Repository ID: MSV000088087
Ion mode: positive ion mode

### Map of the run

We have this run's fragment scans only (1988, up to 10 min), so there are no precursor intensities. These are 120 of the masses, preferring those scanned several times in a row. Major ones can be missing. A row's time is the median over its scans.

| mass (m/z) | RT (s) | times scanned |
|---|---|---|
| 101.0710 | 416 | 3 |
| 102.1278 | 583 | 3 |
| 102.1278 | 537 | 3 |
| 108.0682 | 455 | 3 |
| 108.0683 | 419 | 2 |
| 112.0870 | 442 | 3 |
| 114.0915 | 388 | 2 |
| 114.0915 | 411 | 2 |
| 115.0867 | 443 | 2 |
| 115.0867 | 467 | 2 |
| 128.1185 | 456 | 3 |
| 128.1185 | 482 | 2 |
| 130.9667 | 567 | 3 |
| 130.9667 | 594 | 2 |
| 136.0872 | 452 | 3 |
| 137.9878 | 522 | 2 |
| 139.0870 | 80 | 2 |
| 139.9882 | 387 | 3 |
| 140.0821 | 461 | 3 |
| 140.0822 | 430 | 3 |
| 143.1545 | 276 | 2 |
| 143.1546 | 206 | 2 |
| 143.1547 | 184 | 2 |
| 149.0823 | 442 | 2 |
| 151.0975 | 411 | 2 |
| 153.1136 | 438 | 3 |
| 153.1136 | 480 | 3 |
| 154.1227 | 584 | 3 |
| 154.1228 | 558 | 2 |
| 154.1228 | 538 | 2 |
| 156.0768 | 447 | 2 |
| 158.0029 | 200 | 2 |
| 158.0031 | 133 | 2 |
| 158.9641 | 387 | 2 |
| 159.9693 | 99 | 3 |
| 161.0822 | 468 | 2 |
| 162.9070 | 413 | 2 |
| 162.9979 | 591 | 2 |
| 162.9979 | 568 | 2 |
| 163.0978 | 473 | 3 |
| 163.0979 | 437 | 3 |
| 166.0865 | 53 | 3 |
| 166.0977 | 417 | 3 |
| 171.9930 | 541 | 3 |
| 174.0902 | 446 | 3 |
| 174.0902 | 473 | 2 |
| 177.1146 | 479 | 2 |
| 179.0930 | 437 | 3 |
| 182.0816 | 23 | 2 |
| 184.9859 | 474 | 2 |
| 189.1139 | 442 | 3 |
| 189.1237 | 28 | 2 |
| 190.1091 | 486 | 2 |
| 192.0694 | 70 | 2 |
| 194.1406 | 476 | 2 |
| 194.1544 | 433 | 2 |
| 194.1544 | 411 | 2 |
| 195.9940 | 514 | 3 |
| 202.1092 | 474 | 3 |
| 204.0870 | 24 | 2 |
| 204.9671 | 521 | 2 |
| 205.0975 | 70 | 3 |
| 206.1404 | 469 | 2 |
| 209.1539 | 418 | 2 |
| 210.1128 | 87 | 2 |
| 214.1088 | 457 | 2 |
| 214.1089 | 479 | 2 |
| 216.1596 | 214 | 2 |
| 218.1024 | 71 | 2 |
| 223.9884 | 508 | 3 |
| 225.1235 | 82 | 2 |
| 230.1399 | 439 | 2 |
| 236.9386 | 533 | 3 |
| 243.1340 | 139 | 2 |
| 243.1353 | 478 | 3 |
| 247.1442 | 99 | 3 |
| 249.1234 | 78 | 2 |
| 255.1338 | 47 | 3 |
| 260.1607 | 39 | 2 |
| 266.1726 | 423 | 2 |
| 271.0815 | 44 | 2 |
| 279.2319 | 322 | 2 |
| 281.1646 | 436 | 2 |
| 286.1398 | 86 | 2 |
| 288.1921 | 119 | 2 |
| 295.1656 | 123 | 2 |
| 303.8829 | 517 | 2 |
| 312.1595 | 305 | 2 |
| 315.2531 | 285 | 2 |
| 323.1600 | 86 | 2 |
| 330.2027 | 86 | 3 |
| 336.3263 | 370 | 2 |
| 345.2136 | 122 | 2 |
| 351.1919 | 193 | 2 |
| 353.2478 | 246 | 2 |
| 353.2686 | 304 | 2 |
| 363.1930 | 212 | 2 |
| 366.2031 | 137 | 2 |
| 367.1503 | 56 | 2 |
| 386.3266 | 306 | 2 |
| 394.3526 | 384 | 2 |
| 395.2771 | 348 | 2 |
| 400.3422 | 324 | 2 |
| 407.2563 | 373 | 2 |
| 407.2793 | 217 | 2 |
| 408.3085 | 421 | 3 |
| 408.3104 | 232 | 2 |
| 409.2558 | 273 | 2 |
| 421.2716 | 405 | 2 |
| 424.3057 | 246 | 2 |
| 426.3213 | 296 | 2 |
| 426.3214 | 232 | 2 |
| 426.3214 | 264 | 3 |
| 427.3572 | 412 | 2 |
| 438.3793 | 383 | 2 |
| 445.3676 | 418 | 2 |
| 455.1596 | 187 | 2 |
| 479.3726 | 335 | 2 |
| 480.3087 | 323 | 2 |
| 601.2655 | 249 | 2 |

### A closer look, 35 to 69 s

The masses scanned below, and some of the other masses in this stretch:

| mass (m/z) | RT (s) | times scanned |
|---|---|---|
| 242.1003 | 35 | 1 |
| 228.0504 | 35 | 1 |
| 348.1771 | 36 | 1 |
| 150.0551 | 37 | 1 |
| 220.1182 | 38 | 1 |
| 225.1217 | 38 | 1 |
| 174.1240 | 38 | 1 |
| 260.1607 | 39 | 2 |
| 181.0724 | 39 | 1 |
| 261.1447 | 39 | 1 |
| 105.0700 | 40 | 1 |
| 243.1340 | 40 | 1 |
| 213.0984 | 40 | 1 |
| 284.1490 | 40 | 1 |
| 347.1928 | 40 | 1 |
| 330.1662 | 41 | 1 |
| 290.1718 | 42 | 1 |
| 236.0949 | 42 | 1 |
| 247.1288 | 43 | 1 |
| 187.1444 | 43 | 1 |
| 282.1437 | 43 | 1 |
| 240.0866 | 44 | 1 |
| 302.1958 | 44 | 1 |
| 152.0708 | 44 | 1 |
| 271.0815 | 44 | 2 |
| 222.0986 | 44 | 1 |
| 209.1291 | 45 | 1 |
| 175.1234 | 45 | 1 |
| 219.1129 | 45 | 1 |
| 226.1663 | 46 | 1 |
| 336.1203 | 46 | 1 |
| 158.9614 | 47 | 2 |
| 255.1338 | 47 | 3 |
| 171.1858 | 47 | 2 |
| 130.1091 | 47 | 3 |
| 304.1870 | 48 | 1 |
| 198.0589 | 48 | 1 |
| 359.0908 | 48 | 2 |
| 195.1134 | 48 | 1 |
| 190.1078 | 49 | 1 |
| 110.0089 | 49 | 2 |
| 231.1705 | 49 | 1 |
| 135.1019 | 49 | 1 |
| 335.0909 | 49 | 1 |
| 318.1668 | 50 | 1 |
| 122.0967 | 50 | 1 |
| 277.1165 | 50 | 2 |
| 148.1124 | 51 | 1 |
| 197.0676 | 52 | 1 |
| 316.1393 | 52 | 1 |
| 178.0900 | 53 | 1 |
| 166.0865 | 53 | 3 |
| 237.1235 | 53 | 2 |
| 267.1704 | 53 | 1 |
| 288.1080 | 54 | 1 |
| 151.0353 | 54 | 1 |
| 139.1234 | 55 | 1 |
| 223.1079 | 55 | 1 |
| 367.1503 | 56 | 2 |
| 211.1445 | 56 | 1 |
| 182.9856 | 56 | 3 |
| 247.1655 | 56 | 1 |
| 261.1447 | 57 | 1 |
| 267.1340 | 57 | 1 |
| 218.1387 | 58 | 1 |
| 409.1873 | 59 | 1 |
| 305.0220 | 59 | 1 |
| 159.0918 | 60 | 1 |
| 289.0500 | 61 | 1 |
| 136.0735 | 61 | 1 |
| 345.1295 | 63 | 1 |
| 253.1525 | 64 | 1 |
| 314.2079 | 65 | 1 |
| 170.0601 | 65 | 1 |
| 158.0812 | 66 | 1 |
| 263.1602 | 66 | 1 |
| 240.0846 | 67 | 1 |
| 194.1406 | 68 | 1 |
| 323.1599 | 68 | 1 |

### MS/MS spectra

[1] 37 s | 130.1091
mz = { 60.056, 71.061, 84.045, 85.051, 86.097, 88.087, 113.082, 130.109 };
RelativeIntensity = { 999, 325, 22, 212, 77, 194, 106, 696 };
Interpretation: Ion formula C4H12N5+; adduct and structure open. (p = 1.00).
Peak assignments:
  71.061: C3H7N2+ (loss of CH5N3)
  88.087: C3H10N3+ (loss of CH2N2)
  113.082: C4H9N4+ (loss of NH3)
  130.109: precursor

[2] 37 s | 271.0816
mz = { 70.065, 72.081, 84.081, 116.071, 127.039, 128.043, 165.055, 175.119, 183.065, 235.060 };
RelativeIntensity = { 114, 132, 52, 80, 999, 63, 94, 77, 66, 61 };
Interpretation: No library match. Formula: undetermined. Fragments with one fitting formula: 127.039 C6H7O3+, 116.071 C5H10NO2+, 84.081 C5H10N+, 70.065 C4H8N+.

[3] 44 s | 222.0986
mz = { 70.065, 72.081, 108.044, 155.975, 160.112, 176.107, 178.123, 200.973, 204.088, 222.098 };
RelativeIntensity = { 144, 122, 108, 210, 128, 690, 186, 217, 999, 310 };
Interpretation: C9H12N5O2+; most likely C9H11N5O2 as [M+H]+. No structure assigned.

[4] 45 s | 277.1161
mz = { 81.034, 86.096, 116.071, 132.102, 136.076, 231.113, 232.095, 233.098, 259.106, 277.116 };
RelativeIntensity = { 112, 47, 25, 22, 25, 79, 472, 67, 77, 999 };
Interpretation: C12H18N2NaO4+; most likely C12H18N2O4 as [M+Na]+. No structure assigned. (p = 0.86).
Peak assignments:
  81.034: C5H5O+
  86.096: C5H12N+
  116.071: C5H10NO2+
  132.102: C6H14NO2+
  136.076: C8H10NO+
  232.095: C11H15NNaO3+ (loss of CH3NO)
  259.106: C12H16N2NaO3+ (loss of H2O)
  277.116: precursor

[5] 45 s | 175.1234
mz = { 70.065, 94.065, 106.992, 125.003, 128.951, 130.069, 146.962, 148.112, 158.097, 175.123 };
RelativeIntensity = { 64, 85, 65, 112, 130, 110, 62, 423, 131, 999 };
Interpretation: Ion formula C11H15N2+; adduct and structure open. May be an in-source fragment. (p = 0.98).
Peak assignments:
  70.065: C4H8N+
  94.065: C6H8N+ (loss of C5H7N)
  148.112: C10H14N+ (loss of HCN)
  158.097: C11H12N+ (loss of NH3)
  175.123: precursor

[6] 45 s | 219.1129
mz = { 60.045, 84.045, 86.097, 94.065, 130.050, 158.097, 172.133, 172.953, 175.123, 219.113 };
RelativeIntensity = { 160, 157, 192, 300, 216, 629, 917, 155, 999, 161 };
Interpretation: Ion formula C12H15N2O2+; adduct and structure open. Another ion of the same compound would help confirm this.

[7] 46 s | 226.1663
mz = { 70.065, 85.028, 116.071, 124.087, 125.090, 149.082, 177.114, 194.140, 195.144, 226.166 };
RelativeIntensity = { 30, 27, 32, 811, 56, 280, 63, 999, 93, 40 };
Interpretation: C10H20N5O+; most likely C10H19N5O as [M+H]+. No structure assigned. (p = 0.85).
Peak assignments:
  124.087: C6H10N3+
  149.082: C7H9N4+
  194.140: C9H16N5+ (loss of CH4O)
  226.166: precursor

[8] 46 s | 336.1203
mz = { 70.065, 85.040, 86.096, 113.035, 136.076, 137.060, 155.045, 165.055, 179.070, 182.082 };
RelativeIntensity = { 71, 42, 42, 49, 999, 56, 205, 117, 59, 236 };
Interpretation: C15H18N3O6+; most likely C15H17N3O6 as [M+H]+. No structure assigned. (p = 0.93).
Peak assignments:
  70.065: C4H8N+
  85.040: C3H5N2O+
  86.096: C5H12N+
  113.035: C4H5N2O2+
  136.076: C8H10NO+
  137.060: C8H9O2+
  155.045: C6H7N2O3+
  165.055: C9H9O3+
  179.070: C10H11O3+
  182.082: C9H12NO3+
Candidates for C15H17N3O6 [M+H]+, with the chance of each:
  O=C(CC1NC(=O)CNC1=O)NC(Cc1ccc(O)cc1)C(=O)O (in silico) (0.18)
  other (0.82)

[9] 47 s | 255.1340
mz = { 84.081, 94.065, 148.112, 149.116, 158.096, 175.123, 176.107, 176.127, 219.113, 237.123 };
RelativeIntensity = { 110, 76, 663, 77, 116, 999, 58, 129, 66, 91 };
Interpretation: Elutes with scan 4, and the two masses fit one molecule, C12H18N2O4, as [M+Na]+ there and [M+H]+ here. That would make the ion C12H19N2O4+.
Peak assignments:
  84.081: C5H10N+
  94.065: C6H8N+
  148.112: C10H14N+
  158.096: C11H12N+
  175.123: C11H15N2+ (loss of CH4O4)
  176.107: C11H14NO+ (loss of CH5NO3)
  219.113: C12H15N2O2+ (loss of 2 H2O)
  237.123: C12H17N2O3+ (loss of H2O)

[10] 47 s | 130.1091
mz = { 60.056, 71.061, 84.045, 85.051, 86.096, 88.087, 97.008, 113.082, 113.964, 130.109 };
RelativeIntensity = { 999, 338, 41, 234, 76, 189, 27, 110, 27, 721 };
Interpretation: C4H12N5+; most likely C4H11N5 as [M+H]+. No structure assigned. (p = 0.98).
Peak assignments:
  71.061: C3H7N2+ (loss of CH5N3)
  88.087: C3H10N3+ (loss of CH2N2)
  113.082: C4H9N4+ (loss of NH3)
  130.109: precursor

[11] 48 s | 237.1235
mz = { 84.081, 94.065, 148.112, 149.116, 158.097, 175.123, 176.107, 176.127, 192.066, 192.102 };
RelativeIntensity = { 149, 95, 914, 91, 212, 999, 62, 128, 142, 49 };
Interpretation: Ion formula C12H17N2O3+; adduct and structure open. (p = 1.00).
Peak assignments:
  84.081: C5H10N+
  94.065: C6H8N+
  148.112: C10H14N+ (loss of C2H3NO3)
  158.097: C11H12N+ (loss of CH5NO3)
  175.123: C11H15N2+ (loss of CH2O3)
  176.107: C11H14NO+ (loss of CH3NO2)
  192.066: C10H10NO3+ (loss of C2H7N)
  192.102: C11H14NO2+ (loss of CH3NO)
Candidates for C12H18N2O4 [M+H-H2O]+, with the chance of each:
  pyrraline, NC(CCCCn1c(C=O)ccc1CO)C(=O)O (0.25)
  other (0.75)

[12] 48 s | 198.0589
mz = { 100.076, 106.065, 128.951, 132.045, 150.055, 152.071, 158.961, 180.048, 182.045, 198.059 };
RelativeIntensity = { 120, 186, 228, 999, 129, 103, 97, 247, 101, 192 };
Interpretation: Likely calcium adduct ion: CaC11H12N+. (p = 0.60)

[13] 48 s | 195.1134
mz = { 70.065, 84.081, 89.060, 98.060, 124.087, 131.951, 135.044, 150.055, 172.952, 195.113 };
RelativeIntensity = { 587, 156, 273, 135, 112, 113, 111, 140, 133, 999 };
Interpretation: C10H15N2O2+; most likely C10H14N2O2 as [M+H]+. No structure assigned. This scan alone may not settle the call. (p = 0.88).
Peak assignments:
  70.065: C4H8N+
  84.081: C5H10N+
  98.060: C5H8NO+ (loss of C5H7NO)
  135.044: C8H7O2+ (loss of C2H8N2)
  150.055: C8H8NO2+ (loss of C2H7N)
  195.113: precursor
Candidates for C10H14N2O2 [M+H]+, with the chance of each:
  O=C1C2CCCN2C(=O)C2CCCN12 (0.40)
  C=CCC1NC(=O)C2CCCN2C1=O (0.03)
  O=C1NC2(CCC2)C(=O)N2CCCC12 (0.03)
  other (0.54)

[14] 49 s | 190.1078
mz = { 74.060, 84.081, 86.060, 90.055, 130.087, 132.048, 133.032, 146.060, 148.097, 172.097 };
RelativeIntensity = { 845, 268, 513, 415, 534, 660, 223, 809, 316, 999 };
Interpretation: Ion formula C8H16NO4+; adduct and structure open. (p = 1.00).
Peak assignments:
  74.060: C3H8NO+
  84.081: C5H10N+
  86.060: C4H8NO+
  90.055: C3H8NO2+
  130.087: C6H12NO2+ (loss of C2H4O2)
  148.097: C6H14NO3+ (loss of C2H2O)
  172.097: C8H14NO3+ (loss of H2O)

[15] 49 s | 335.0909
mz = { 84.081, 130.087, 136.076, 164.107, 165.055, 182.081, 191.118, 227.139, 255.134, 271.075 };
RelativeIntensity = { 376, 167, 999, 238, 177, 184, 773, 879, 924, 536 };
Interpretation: C12H19N2O7S+; most likely C12H18N2O7S as [M+H]+. No structure assigned. (p = 0.73).
Peak assignments:
  84.081: C5H10N+
  130.087: C6H12NO2+
  136.076: C8H10NO+
  164.107: C10H14NO+
  165.055: C9H9O3+
  182.081: C9H12NO3+
  191.118: C11H15N2O+
  227.139: C11H19N2O3+
  255.134: C12H19N2O4+ (loss of SO3)
  271.075: C11H15N2O4S+ (loss of CH2O2 + H2O)

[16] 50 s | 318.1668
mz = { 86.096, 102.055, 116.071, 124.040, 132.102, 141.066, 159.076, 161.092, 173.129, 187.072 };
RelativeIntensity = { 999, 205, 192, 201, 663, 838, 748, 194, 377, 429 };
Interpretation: C13H24N3O6+; most likely C13H23N3O6 as [M+H]+. No structure assigned. (p = 0.98).
Peak assignments:
  86.096: C5H12N+
  102.055: C4H8NO2+
  116.071: C5H10NO2+
  124.040: C6H6NO2+
  132.102: C6H14NO2+
  141.066: C6H9N2O2+
  159.076: C6H11N2O3+
  161.092: C6H13N2O3+
  173.129: C8H17N2O2+
  187.072: C7H11N2O4+
Candidates for C13H23N3O6 [M+H]+, with the chance of each:
  Gly-Glu-Ile, CCC(C)C(NC(=O)C(CCC(=O)O)NC(=O)CN)C(=O)O (0.10)
  Gly-Glu-Leu, CC(C)CC(NC(=O)C(CCC(=O)O)NC(=O)CN)C(=O)O (0.09)
  other (0.81)

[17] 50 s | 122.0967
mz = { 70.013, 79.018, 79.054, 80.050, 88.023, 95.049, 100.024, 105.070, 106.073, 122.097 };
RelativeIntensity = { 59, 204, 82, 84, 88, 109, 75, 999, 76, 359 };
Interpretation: Ion formula C8H12N+; adduct and structure open. (p = 1.00).
Peak assignments:
  79.054: C6H7+ (loss of C2H5N)
  80.050: C5H6N+ (loss of C3H6)
  105.070: C8H9+ (loss of NH3)
  122.097: precursor

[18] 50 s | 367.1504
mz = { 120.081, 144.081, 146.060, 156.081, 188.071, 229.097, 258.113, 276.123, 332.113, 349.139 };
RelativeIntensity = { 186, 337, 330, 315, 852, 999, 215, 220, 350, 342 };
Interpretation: [M+H]+ of C17H22N2O7; probably 1-beta-D-Glucopyranosyl-L-tryptophan, NC(Cc1cn(C2OC(CO)C(O)C(O)C2O)c2ccccc12)C(=O)O or a near isomer. (p = 0.84).
Peak assignments:
  120.081: C8H10N+
  144.081: C10H10N+
  146.060: C9H8NO+
  156.081: C11H10N+
  188.071: C11H10NO2+
  229.097: C13H13N2O2+
  258.113: C15H16NO3+
  276.123: C15H18NO4+ (loss of C2H5NO3)
  332.113: C17H18NO6+ (loss of H2O + NH3)
  349.139: C17H21N2O6+ (loss of H2O)

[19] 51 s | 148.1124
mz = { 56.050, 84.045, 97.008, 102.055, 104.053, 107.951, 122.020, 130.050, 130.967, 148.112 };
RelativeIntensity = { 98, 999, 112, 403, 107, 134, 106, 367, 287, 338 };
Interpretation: Ion formula C10H14N+; adduct and structure open. May be an in-source fragment. Some main peaks are unassigned, so the spectrum may be mixed.

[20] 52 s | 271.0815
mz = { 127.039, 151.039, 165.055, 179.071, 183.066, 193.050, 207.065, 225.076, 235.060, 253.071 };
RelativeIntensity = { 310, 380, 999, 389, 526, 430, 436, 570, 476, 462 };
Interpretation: Ion formula C12H15O7+; adduct and structure open. (p = 1.00).
Peak assignments:
  127.039: C6H7O3+
  151.039: C8H7O3+
  165.055: C9H9O3+
  179.071: C10H11O3+ (loss of C2H4O4)
  183.066: C9H11O4+ (loss of C3H4O3)
  193.050: C10H9O4+ (loss of C2H6O3)
  207.065: C11H11O4+ (loss of CH2O2 + H2O)
  225.076: C11H13O5+ (loss of CH2O2)
  235.060: C12H11O5+ (loss of 2 H2O)
  253.071: C12H13O6+ (loss of H2O)

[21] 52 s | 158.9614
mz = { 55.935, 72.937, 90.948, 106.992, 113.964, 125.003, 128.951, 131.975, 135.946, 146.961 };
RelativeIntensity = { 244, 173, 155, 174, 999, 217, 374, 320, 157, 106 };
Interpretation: Likely salt cluster ion. (p = 0.80)

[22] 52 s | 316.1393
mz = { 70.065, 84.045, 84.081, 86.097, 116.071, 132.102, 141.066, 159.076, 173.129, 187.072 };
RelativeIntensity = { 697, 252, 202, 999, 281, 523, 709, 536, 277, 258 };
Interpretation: Tentative composition C14H22NO7+. Another ion of the same compound would help confirm this. (p = 0.54).
Peak assignments:
  70.065: C4H8N+
  84.045: C4H6NO+
  84.081: C5H10N+
  86.097: C5H12N+
  116.071: C5H10NO2+
  132.102: C6H14NO2+

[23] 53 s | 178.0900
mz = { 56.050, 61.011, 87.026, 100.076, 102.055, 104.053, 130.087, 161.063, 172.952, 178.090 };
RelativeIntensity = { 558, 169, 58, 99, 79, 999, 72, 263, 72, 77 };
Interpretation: Formula C7H15NO2S, ion [M+H]+. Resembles Methionine ethyl ester (CCOC(=O)C(N)CCSC) but not peak for peak; possibly an isomer.
Peak assignments:
  56.050: C3H6N+
  61.011: C2H5S+
  87.026: C4H7S+ (loss of C3H9NO2)
  102.055: C4H8NO2+ (loss of C3H8S)
  104.053: C4H10NS+ (loss of C3H6O2)
  130.087: C6H12NO2+ (loss of CH4S)
  161.063: C7H13O2S+ (loss of NH3)
  178.090: precursor

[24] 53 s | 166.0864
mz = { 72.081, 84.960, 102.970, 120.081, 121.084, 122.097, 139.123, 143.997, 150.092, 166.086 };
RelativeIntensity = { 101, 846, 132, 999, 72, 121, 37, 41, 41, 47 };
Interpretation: Ion formula C9H12NO2+; adduct and structure open. May be an in-source fragment. (p = 1.00).
Peak assignments:
  120.081: C8H10N+ (loss of CH2O2)
  122.097: C8H12N+ (loss of CO2)
  166.086: precursor

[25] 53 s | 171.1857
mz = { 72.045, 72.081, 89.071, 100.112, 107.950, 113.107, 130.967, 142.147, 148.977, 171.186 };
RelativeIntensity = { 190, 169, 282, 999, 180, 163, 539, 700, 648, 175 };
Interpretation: C10H23N2+; most likely C10H22N2 as [M+H]+. No structure assigned.

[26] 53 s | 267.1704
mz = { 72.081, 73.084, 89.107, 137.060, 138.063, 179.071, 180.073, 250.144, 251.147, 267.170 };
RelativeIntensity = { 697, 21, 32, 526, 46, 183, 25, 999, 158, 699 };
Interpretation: Likely COc1cc(CCC(=O)NCCCCN)ccc1O (C14H22N2O3, [M+H]+). (p = 0.76). Class: Phenols.
Peak assignments:
  72.081: C4H10N+ (*CCCCN)
  137.060: C8H9O2+ (*Cc1ccc(O)c(OC)c1)
  179.071: C10H11O3+ (*C(=O)CCc1ccc(O)c(OC)c1)
  250.144: C14H20NO3+ (loss of NH3)
  267.170: precursor
Candidates for C14H22N2O3 [M+H]+, with the chance of each:
  COc1cc(CCC(=O)NCCCCN)ccc1O (0.76)
  other (0.24)

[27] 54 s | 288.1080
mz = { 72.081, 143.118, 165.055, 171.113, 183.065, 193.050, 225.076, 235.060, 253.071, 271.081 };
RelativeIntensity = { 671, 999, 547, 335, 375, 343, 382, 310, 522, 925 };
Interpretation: Ion formula C12H18NO7+; adduct and structure open. (p = 0.99).
Peak assignments:
  165.055: C9H9O3+
  183.065: C9H11O4+
  193.050: C10H9O4+
  225.076: C11H13O5+ (loss of CH5NO2)
  235.060: C12H11O5+ (loss of 2 H2O + NH3)
  253.071: C12H13O6+ (loss of H2O + NH3)
  271.081: C12H15O7+ (loss of NH3)

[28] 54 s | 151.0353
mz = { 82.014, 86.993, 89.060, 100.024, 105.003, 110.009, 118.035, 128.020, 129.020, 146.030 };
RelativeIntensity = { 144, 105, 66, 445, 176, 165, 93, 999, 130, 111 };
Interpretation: Likely magnesium adduct ion: MgC5H7N2O2+. (p = 0.79)

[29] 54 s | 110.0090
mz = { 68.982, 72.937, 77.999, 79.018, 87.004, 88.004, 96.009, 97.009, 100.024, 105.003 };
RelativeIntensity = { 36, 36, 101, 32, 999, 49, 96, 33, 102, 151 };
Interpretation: Likely magnesium adduct ion: MgC3H4NO2+. (p = 0.94)

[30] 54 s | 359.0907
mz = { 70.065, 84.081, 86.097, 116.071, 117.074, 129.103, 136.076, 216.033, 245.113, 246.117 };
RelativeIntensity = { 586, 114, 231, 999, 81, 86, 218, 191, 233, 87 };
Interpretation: C14H19N2O7S+; most likely C14H18N2O7S as [M+H]+. No structure assigned. (p = 0.97).
Peak assignments:
  70.065: C4H8N+
  84.081: C5H10N+
  86.097: C5H12N+
  116.071: C5H10NO2+
  129.103: C6H13N2O+
  136.076: C8H10NO+
  216.033: C8H10NO4S+
  245.113: C10H17N2O5+
Candidates for C14H18N2O7S [M+H]+, with the chance of each:
  NC(Cc1ccc(OS(=O)(=O)O)cc1)C(=O)N1CCCC1C(=O)O (in silico) (0.21)
  other (0.79)

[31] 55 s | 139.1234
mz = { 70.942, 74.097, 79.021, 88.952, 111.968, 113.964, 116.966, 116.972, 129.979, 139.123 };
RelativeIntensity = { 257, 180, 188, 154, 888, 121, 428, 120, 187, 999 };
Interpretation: Tentative composition C8H15N2+. This spectrum alone may not be enough to confirm it. Some main peaks are unassigned, so the spectrum may be mixed.

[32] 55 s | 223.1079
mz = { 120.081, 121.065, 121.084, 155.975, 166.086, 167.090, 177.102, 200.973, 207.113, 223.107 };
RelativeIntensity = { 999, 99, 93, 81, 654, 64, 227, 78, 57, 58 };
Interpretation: Level 2: Glycyl-L-phenylalanine | C11H14N2O3 | [M+H]+ | NCC(=O)NC(Cc1ccccc1)C(=O)O.
Peak assignments:
  120.081: C8H10N+ phenylalanine immonium
  166.086: C9H12NO2+ (*NC(Cc1ccccc1)C(=O)O)
  177.102: C10H13N2O+ (loss of CH2O2)
  223.107: precursor

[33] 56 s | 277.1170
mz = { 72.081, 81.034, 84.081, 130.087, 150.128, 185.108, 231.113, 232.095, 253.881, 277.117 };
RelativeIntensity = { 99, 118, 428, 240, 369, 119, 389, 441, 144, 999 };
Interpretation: Tentative composition C12H18N2NaO4+. This scan alone may not settle the call. (p = 0.60).
Peak assignments:
  72.081: C4H10N+
  81.034: C5H5O+
  84.081: C5H10N+
  130.087: C6H12NO2+
  150.128: C10H16N+
  185.108: C12H13N2+
  232.095: C11H15NNaO3+ (loss of CH3NO)
  277.117: precursor

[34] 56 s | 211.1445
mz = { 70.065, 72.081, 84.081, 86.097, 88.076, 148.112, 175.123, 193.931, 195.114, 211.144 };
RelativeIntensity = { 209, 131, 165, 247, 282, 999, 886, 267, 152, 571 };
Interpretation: Tentative composition C11H19N2O2+. (p = 0.80).
Peak assignments:
  70.065: C4H8N+
  72.081: C4H10N+
  84.081: C5H10N+
  86.097: C5H12N+
  88.076: C4H10NO+
  148.112: C10H14N+ (loss of CH5NO2)
  175.123: C11H15N2+ (loss of 2 H2O)
  195.114: C10H15N2O2+ (loss of CH4)
  211.144: precursor

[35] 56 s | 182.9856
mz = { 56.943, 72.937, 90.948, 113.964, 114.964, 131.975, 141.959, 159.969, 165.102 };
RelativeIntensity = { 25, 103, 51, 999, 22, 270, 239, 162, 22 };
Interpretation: Likely inorganic or metal-containing ion. (p = 0.80)

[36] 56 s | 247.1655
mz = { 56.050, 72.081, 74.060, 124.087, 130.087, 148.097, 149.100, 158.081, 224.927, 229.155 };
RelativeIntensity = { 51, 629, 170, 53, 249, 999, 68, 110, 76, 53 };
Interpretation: Ion formula C11H23N2O4+; adduct and structure open. (p = 1.00). Class: Carboxylic acids and derivatives.
Peak assignments:
  56.050: C3H6N+
  72.081: C4H10N+
  74.060: C3H8NO+
  130.087: C6H12NO2+
  148.097: C6H14NO3+ (loss of C5H9NO)
  158.081: C7H12NO3+ (loss of C4H11NO)
  229.155: C11H21N2O3+ (loss of H2O)

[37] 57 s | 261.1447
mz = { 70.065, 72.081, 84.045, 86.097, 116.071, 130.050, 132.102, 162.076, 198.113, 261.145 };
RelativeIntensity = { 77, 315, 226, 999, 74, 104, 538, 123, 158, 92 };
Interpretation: C11H21N2O5+; most likely C11H20N2O5 as [M+H]+. No structure assigned. (p = 0.99).
Peak assignments:
  70.065: C4H8N+
  72.081: C4H10N+
  84.045: C4H6NO+
  86.097: C5H12N+
  116.071: C5H10NO2+
  130.050: C5H8NO3+
  132.102: C6H14NO2+
  162.076: C6H12NO4+ (loss of C5H9NO)
  198.113: C10H16NO3+ (loss of CH5NO2)
  261.145: precursor
Candidates for C11H20N2O5 [M+H]+, with the chance of each:
  gamma-Glutamylleucine, CC(C)CC(NC(=O)CCC(N)C(=O)O)C(=O)O (0.26)
  gamma-Glu-Ile, CCC(C)C(NC(=O)CCC(N)C(=O)O)C(=O)O (0.25)
  2-[[(4S)-4-amino-4-carboxybutanoyl]amino]hexanoic acid, CCCCC(NC(=O)CCC(N)C(=O)O)C(=O)O (0.04)
  other (0.45)

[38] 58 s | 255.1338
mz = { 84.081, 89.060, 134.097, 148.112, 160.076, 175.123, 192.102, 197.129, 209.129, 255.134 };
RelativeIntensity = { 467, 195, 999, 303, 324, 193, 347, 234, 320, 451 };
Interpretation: This mass peaks at the same time as that of scan 4, and together they fit one molecule, C12H18N2O4, as [M+Na]+ there and [M+H]+ here. That would make the ion C12H19N2O4+.
Peak assignments:
  84.081: C5H10N+
  89.060: C4H9O2+
  134.097: C9H12N+
  148.112: C10H14N+
  160.076: C10H10NO+
  175.123: C11H15N2+ (loss of CH4O4)
  192.102: C11H14NO2+ (loss of CH5NO2)
  197.129: C10H17N2O2+ (loss of C2H2O2)
  209.129: C11H17N2O2+ (loss of CH2O2)
  255.134: precursor

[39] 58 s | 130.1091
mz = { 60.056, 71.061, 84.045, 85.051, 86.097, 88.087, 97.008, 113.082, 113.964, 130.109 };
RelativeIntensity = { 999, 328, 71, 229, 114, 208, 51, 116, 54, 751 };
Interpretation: C4H12N5+; most likely C4H11N5 as [M+H]+. No structure assigned. (p = 0.98).
Peak assignments:
  71.061: C3H7N2+ (loss of CH5N3)
  88.087: C3H10N3+ (loss of CH2N2)
  113.082: C4H9N4+ (loss of NH3)
  130.109: precursor

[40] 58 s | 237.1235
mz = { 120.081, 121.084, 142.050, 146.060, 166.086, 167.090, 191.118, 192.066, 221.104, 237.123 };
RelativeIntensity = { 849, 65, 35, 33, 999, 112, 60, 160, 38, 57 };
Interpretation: Ion formula C12H17N2O3+; adduct and structure open. (p = 1.00). Class: Carboxylic acids and derivatives.
Peak assignments:
  120.081: C8H10N+
  166.086: C9H12NO2+ (loss of C3H5NO)
  191.118: C11H15N2O+ (loss of CH2O2)
  192.066: C10H10NO3+ (loss of C2H7N)
  237.123: precursor
Candidates for C12H16N2O3 [M+H]+, with the chance of each:
  Ala-phe, CC(N)C(=O)NC(Cc1ccccc1)C(=O)O (0.29)
  2-(ethylcarbamoylamino)-3-phenylpropanoic acid, CCNC(=O)NC(Cc1ccccc1)C(=O)O (0.08)
  beta-Ala-Phe, NCCC(=O)NC(Cc1ccccc1)C(=O)O (0.03)
  other (0.60)

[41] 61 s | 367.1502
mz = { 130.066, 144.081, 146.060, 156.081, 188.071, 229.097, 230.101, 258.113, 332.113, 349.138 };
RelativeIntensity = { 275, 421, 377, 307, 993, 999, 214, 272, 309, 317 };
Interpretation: [M+H]+ of C17H22N2O7; probably 1-beta-D-Glucopyranosyl-L-tryptophan, NC(Cc1cn(C2OC(CO)C(O)C(O)C2O)c2ccccc12)C(=O)O or a near isomer. (p = 0.84).
Peak assignments:
  130.066: C9H8N+
  144.081: C10H10N+
  146.060: C9H8NO+
  156.081: C11H10N+
  188.071: C11H10NO2+
  229.097: C13H13N2O2+
  258.113: C15H16NO3+
  332.113: C17H18NO6+ (loss of H2O + NH3)

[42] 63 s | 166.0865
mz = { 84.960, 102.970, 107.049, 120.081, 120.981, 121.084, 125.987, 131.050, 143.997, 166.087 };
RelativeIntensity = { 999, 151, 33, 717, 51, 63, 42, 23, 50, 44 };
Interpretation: Likely Phenylalanine, NC(Cc1ccccc1)C(=O)O (C9H11NO2, [M+H]+). Some main peaks are unassigned, so the spectrum may be mixed.

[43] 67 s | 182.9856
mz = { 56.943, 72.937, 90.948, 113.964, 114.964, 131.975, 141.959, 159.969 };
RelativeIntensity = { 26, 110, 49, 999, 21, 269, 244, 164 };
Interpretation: Likely inorganic or metal-containing ion. (p = 0.80)

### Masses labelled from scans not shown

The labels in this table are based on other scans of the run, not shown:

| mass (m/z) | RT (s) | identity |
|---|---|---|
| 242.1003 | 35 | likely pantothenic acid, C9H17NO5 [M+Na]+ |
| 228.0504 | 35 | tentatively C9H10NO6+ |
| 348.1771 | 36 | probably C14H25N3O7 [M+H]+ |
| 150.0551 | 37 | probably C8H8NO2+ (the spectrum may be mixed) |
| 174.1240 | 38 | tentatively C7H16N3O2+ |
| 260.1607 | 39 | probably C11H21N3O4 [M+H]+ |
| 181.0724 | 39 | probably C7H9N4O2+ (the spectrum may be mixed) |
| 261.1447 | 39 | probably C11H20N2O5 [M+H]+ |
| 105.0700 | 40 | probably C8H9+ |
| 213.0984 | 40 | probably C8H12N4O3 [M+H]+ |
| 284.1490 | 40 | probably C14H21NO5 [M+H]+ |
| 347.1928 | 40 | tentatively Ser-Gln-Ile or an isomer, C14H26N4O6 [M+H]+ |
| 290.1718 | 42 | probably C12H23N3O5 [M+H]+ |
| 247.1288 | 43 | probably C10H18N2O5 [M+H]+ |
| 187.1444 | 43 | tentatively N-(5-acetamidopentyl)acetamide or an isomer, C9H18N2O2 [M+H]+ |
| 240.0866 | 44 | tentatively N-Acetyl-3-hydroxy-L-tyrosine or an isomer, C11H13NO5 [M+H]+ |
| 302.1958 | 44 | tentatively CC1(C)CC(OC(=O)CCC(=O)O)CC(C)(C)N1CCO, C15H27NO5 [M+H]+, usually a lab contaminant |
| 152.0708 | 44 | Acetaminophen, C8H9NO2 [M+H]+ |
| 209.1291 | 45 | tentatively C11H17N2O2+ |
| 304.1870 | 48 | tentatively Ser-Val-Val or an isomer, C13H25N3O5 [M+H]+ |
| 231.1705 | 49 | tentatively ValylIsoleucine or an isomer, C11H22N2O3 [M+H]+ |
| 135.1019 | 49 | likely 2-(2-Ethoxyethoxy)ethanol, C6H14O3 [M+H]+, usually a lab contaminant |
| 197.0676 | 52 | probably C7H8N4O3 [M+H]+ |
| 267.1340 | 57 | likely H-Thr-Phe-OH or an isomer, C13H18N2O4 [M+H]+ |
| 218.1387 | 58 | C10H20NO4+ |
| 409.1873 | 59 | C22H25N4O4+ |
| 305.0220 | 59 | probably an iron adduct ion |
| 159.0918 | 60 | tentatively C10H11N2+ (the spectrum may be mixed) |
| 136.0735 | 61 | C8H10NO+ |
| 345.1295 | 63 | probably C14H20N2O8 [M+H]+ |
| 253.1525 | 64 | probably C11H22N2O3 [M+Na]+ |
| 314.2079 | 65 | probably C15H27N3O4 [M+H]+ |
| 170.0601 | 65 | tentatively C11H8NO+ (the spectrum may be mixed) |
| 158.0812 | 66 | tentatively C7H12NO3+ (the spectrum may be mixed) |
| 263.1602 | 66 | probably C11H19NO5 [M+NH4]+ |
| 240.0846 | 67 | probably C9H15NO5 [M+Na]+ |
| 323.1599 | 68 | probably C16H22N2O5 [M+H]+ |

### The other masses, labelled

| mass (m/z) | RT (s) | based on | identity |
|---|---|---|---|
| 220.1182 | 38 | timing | probably [M+H]+ of the molecule that gives 242.1003 (likely pantothenic acid) |
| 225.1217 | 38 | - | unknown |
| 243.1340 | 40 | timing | probably [M+H-NH3]+ of the molecule that gives 260.1607 (C11H21N3O4) |
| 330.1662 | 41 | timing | probably [M+H-NH3]+ of the molecule that gives 347.1928 (tentatively Ser-Gln-Ile or an isomer) |
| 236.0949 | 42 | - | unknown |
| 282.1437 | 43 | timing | probably [M+Na]+ of the molecule that gives 260.1607 (C11H21N3O4) |
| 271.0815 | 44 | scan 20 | C12H15O7+ |
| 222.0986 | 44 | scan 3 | probably C9H11N5O2 [M+H]+ |
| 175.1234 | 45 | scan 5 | probably C11H15N2+ |
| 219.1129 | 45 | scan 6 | probably C12H15N2O2+ |
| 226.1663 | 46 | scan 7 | probably C10H19N5O [M+H]+ |
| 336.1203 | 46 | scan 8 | probably C15H17N3O6 [M+H]+ |
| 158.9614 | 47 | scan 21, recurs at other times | probably a salt cluster ion (perhaps background, or a peak's tail) |
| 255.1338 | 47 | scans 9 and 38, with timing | probably [M+H]+ of the molecule that gives 277.1165 (C12H18N2O4) |
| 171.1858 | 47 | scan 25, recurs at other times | probably C10H22N2 [M+H]+ (perhaps background, or a peak's tail) |
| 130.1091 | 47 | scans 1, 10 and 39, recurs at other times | probably C4H11N5 [M+H]+ (perhaps background, or a peak's tail) |
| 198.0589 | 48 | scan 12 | probably a calcium adduct ion |
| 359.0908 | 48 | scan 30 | probably C14H18N2O7S [M+H]+ |
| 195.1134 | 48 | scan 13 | probably C10H14N2O2 [M+H]+ |
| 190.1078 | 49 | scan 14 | C8H16NO4+ |
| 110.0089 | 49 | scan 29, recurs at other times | probably a magnesium adduct ion (perhaps background, or a peak's tail) |
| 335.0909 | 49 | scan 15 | probably C12H18N2O7S [M+H]+ |
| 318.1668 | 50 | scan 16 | probably C13H23N3O6 [M+H]+ |
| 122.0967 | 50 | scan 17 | C8H12N+ |
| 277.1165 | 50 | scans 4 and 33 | probably C12H18N2O4 [M+Na]+ |
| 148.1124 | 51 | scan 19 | probably C10H14N+ (the spectrum may be mixed) |
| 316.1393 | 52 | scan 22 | tentatively C14H22NO7+ |
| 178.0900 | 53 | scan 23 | tentatively Methionine ethyl ester or an isomer, C7H15NO2S [M+H]+ |
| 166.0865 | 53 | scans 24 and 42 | likely Phenylalanine, C9H11NO2 [M+H]+ (the spectrum may be mixed) |
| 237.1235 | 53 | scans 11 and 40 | C12H17N2O3+ |
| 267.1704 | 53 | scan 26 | likely COc1cc(CCC(=O)NCCCCN)ccc1O, C14H22N2O3 [M+H]+ |
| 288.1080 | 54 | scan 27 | C12H18NO7+ |
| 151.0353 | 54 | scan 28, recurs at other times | probably a magnesium adduct ion (perhaps background, or a peak's tail) |
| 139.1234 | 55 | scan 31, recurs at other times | tentatively C8H15N2+ (the spectrum may be mixed) (perhaps background, or a peak's tail) |
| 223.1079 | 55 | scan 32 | putatively Glycyl-L-phenylalanine, C11H14N2O3 [M+H]+ |
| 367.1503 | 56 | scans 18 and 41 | likely 1-beta-D-Glucopyranosyl-L-tryptophan or an isomer, C17H22N2O7 [M+H]+ |
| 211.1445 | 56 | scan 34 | tentatively C11H19N2O2+ |
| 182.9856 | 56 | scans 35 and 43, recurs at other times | probably an inorganic or metal-containing ion (perhaps background, or a peak's tail) |
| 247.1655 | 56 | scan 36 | C11H23N2O4+ |
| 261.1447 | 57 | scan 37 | probably C11H20N2O5 [M+H]+ |
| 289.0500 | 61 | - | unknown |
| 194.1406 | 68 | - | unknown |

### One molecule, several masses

- At 35 s, 2 masses probably come from one molecule, likely pantothenic acid (C9H17NO5): 242.1003 [M+Na]+ and 220.1182 [M+H]+.
- At 39 s, 3 masses probably come from one molecule, C11H21N3O4: 260.1607 [M+H]+, 282.1437 [M+Na]+ and 243.1340 [M+H-NH3]+.
- At 40 s, 2 masses probably come from one molecule, tentatively Ser-Gln-Ile or an isomer (C14H26N4O6): 347.1928 [M+H]+ and 330.1662 [M+H-NH3]+.
- At 50 s, 2 masses probably come from one molecule, C12H18N2O4: 277.1165 [M+Na]+ and 255.1338 [M+H]+.